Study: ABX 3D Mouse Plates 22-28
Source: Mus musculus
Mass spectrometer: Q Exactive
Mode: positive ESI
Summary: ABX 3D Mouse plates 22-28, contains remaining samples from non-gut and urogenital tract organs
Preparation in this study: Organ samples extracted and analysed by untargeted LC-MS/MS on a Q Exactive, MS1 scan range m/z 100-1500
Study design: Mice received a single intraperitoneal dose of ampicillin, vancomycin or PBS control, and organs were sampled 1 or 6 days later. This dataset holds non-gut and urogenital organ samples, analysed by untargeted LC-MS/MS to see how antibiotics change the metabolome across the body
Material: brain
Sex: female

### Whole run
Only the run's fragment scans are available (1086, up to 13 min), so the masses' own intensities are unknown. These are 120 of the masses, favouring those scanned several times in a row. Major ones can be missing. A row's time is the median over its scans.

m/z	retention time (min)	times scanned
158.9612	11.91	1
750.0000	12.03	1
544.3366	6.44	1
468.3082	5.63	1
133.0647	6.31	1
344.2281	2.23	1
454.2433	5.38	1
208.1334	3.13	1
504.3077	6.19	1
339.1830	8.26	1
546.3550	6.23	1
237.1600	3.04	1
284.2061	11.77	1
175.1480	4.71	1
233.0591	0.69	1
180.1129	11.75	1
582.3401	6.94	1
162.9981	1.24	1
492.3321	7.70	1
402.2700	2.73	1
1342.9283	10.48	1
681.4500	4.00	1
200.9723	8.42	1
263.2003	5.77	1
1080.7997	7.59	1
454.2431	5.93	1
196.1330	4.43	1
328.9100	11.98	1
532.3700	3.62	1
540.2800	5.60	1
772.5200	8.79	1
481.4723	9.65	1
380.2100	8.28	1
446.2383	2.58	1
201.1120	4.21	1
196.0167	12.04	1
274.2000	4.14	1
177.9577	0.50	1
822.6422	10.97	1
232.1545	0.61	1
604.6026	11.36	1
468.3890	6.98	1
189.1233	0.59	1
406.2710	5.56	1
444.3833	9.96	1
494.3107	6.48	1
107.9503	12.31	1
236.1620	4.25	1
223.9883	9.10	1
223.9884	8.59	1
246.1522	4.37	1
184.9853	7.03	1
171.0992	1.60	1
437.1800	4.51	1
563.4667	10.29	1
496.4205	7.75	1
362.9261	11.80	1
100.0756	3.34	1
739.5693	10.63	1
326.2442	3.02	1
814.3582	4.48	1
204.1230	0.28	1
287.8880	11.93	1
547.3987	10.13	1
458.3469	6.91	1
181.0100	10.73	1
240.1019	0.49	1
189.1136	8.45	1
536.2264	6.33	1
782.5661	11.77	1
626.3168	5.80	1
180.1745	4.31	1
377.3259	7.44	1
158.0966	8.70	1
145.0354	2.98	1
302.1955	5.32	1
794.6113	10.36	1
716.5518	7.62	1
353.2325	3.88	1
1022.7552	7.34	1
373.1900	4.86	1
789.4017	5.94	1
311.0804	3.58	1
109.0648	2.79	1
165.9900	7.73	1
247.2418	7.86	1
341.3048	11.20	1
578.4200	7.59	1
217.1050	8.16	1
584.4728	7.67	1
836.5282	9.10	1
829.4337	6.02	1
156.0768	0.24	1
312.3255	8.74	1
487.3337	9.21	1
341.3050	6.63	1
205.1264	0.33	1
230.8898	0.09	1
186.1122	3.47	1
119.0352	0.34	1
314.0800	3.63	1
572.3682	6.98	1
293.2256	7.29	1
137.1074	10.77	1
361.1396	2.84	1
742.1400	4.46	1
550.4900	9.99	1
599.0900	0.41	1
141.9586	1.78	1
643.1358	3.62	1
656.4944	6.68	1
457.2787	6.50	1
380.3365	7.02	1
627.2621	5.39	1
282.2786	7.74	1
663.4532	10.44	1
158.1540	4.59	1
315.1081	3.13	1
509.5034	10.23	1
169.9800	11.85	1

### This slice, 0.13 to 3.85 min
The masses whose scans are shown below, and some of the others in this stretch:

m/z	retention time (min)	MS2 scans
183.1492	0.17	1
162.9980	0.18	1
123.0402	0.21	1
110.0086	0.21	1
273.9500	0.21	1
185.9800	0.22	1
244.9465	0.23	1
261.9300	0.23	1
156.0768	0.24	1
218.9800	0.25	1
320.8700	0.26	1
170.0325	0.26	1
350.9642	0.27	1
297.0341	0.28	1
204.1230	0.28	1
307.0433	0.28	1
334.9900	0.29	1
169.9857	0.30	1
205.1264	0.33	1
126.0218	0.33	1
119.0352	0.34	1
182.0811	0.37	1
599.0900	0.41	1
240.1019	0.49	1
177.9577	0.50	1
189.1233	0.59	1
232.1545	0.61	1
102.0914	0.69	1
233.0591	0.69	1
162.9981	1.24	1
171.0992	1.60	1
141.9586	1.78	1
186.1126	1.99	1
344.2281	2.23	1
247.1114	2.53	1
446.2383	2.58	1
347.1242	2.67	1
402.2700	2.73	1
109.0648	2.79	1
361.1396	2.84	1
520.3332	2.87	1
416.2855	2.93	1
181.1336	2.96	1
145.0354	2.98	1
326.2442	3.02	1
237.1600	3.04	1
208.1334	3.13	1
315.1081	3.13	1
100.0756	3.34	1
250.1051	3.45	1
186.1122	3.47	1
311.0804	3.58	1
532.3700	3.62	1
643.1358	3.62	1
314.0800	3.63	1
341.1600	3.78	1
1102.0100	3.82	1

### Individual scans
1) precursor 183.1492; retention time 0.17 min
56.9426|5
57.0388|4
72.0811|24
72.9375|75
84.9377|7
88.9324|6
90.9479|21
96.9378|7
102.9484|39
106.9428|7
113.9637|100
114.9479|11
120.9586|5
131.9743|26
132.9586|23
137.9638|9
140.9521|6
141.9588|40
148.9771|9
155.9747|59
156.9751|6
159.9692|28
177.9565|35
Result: Tentative composition C10H19N2O+. Much of the strong signal is not assigned to this ion.

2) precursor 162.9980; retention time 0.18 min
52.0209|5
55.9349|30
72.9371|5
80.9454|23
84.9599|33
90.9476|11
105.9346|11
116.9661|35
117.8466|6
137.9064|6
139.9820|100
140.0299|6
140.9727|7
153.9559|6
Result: Reads as inorganic or metal-containing ion.

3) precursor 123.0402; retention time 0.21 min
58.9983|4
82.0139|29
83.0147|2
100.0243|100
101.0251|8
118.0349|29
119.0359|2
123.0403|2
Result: Probably not a sample metabolite as such: magnesium adduct ion, MgC4H7N2O+.

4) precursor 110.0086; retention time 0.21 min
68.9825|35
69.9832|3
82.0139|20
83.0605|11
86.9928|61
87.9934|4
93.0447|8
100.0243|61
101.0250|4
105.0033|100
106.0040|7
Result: Probably not a sample metabolite as such: magnesium adduct ion, MgC3H4NO2+.

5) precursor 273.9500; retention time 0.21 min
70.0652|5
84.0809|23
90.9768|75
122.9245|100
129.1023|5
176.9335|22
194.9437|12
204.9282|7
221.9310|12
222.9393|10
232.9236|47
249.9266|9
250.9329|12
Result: Reads as inorganic or metal-containing ion.

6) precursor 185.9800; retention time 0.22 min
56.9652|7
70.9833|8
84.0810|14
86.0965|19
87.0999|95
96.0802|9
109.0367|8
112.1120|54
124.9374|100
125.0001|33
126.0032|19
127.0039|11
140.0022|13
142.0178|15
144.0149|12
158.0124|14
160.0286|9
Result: Not annotated.

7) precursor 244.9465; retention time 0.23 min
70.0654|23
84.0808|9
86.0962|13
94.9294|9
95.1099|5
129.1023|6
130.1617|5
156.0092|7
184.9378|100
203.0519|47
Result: Unknown.

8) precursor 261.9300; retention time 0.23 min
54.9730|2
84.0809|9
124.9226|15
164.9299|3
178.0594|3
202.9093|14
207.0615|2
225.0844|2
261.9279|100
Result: Reads as inorganic or metal-containing ion.

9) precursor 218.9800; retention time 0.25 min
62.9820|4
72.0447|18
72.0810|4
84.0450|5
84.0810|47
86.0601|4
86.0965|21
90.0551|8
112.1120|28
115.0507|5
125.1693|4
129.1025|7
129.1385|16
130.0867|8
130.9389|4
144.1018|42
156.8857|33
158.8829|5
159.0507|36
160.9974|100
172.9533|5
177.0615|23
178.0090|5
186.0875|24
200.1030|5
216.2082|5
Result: Reads as inorganic or metal-containing ion. This scan alone may not settle the call.

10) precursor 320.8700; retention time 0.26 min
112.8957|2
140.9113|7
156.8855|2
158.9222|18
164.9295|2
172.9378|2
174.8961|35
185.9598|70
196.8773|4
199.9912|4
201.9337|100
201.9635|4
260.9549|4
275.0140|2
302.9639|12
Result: Reads as inorganic or metal-containing ion.

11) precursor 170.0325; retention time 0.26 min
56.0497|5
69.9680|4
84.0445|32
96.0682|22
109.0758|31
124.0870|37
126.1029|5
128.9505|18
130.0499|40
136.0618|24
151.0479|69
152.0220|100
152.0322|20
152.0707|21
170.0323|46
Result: Tentative composition C4H9KN3O2+. Another ion of the same compound would help confirm this.

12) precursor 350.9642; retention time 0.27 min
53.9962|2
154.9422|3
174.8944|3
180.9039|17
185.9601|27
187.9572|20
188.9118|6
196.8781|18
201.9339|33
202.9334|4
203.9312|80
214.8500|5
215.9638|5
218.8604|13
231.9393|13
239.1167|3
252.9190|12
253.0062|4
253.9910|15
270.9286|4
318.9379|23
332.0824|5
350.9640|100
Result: Reads as inorganic or metal-containing ion.

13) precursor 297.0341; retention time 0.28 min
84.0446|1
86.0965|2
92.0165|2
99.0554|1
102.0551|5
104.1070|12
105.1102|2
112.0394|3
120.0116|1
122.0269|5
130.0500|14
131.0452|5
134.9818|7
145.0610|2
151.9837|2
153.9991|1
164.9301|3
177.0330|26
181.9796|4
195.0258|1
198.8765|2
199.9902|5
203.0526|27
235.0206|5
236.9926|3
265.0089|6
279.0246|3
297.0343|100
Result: Tentative composition C7H15NaO9P+. Another ion of the same compound would help confirm this.

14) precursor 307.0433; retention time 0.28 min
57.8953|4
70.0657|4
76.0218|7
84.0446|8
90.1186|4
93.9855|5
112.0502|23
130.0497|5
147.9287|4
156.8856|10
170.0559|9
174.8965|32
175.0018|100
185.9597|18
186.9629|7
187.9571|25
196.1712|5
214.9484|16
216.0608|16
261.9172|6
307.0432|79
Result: [M+K]+ of C10H12N4O5; best candidate, uncertain: Inosine, O=c1nc[nH]c2c1ncn2C1OC(CO)C(O)C1O. Another ion of the same compound would help confirm this.
Annotated peaks:
  m/z 70.0657 C4H8N+
  m/z 84.0446 C4H6NO+
  m/z 112.0502 C4H6N3O+
  m/z 130.0497 C5H8NO3+
  m/z 170.0559 C6H8N3O3+
  m/z 175.0018 C5H4KN4O+
  m/z 216.0608 C7H10N3O5+ (loss of C3H2KN)
  m/z 307.0432 C10H12KN4O5+ (precursor)

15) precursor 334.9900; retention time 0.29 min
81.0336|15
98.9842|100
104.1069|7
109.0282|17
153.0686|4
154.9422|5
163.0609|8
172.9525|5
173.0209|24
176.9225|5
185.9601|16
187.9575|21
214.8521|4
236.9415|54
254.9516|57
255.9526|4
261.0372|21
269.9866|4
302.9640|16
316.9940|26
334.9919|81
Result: Reads as inorganic or metal-containing ion.

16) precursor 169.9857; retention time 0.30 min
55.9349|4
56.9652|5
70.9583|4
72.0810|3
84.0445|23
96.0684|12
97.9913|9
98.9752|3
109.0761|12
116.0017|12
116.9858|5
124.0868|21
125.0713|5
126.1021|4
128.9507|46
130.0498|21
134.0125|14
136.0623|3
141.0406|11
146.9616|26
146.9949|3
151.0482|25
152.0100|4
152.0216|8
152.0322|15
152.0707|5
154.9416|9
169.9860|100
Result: Reads as inorganic or metal-containing ion. This scan alone may not settle the call.

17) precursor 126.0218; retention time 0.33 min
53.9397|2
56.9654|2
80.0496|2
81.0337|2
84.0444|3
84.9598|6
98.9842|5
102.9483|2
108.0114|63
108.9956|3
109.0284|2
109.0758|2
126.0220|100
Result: C2H7NO3S, seen as [M+H]+; assigned to Taurine, NCCS(=O)(=O)O.
Possible structures for C2H7NO3S [M+H]+ (probability):
  Taurine, NCCS(=O)(=O)O: 0.94
  not listed: 0.06
Annotated peaks:
  m/z 108.0114 C2H6NO2S+ (loss of H2O)
  m/z 108.9956 C2H5O3S+ (loss of NH3)
  m/z 126.0220 C2H8NO3S+ (precursor)

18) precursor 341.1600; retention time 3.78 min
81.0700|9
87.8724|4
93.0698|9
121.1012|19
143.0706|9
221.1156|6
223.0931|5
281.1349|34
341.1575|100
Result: Fragments with one fitting formula: 143.0706 C7H11O3+, 121.1012 C9H13+, 93.0698 C7H9+, 81.0700 C6H9+.

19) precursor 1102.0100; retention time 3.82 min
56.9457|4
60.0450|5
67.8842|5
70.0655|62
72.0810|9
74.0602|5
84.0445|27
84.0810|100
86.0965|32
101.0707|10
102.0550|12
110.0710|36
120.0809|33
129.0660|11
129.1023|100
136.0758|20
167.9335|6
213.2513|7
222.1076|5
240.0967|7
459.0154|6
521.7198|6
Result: Fragments with one fitting formula: 136.0758 C8H10NO+, 129.1023 C6H13N2O+, 129.0660 C5H9N2O2+, 120.0809 C8H10N+, 110.0710 C5H8N3+, 102.0550 C4H8NO2+, 101.0707 C4H9N2O+, 86.0965 C5H12N+, 84.0810 C5H10N+, 84.0445 C4H6NO+, 72.0810 C4H10N+, 70.0655 C4H8N+.

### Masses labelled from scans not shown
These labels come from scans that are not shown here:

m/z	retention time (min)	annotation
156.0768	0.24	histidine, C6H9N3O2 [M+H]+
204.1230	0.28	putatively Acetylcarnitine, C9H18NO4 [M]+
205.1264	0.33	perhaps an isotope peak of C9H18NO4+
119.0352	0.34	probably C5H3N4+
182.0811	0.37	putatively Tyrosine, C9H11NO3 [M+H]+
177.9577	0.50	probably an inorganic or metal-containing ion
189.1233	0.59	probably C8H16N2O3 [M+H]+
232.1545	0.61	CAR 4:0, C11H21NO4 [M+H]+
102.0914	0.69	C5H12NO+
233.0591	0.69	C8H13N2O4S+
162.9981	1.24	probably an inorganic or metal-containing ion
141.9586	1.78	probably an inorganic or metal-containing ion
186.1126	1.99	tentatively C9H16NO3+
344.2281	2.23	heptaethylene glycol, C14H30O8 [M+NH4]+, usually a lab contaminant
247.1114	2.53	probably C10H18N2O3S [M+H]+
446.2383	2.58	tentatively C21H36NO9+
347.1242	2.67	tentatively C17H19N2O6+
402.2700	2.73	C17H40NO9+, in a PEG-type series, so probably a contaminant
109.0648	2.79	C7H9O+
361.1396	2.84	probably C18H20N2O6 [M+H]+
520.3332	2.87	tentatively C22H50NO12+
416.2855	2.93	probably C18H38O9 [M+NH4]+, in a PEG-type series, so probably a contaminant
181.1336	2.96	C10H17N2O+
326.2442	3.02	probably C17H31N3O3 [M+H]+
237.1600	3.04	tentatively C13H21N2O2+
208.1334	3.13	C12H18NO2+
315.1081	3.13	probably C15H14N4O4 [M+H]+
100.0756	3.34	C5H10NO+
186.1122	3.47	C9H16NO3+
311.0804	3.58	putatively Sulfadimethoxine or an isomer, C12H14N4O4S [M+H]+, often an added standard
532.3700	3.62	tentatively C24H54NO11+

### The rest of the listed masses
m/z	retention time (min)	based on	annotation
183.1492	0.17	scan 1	tentatively C10H19N2O+ (the spectrum may be mixed)
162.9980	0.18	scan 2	probably an inorganic or metal-containing ion
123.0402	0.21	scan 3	probably a magnesium adduct ion
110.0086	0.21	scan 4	probably a magnesium adduct ion
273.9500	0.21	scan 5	probably an inorganic or metal-containing ion
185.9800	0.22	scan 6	not assigned
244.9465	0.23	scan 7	not assigned
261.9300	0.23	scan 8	probably an inorganic or metal-containing ion
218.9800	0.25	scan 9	probably an inorganic or metal-containing ion
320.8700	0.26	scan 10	probably an inorganic or metal-containing ion
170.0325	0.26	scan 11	tentatively C4H9KN3O2+
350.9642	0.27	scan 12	probably an inorganic or metal-containing ion
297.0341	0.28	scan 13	tentatively C7H15NaO9P+
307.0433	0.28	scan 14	tentatively Inosine, C10H12N4O5 [M+K]+
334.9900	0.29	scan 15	probably an inorganic or metal-containing ion
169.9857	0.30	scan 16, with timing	probably [M+2Na-H]+ of the molecule that gives 126.0218 (Taurine)
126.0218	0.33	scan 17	Taurine, C2H7NO3S [M+H]+
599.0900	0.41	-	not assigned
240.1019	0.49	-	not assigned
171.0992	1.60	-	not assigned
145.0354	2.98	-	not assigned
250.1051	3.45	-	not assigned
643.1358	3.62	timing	probably [2M+Na]+ of the molecule that gives 311.0804 (putatively Sulfadimethoxine or an isomer), often an added standard
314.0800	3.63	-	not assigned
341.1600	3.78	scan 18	not assigned
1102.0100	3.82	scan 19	not assigned

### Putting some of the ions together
- At 0.33 min, 2 masses probably come from one molecule, Taurine (C2H7NO3S): 126.0218 [M+H]+ and 169.9857 [M+2Na-H]+.
- At 3.58 min, 2 masses probably come from one molecule, putatively Sulfadimethoxine or an isomer (C12H14N4O4S), often an added standard: 311.0804 [M+H]+ and 643.1358 [2M+Na]+.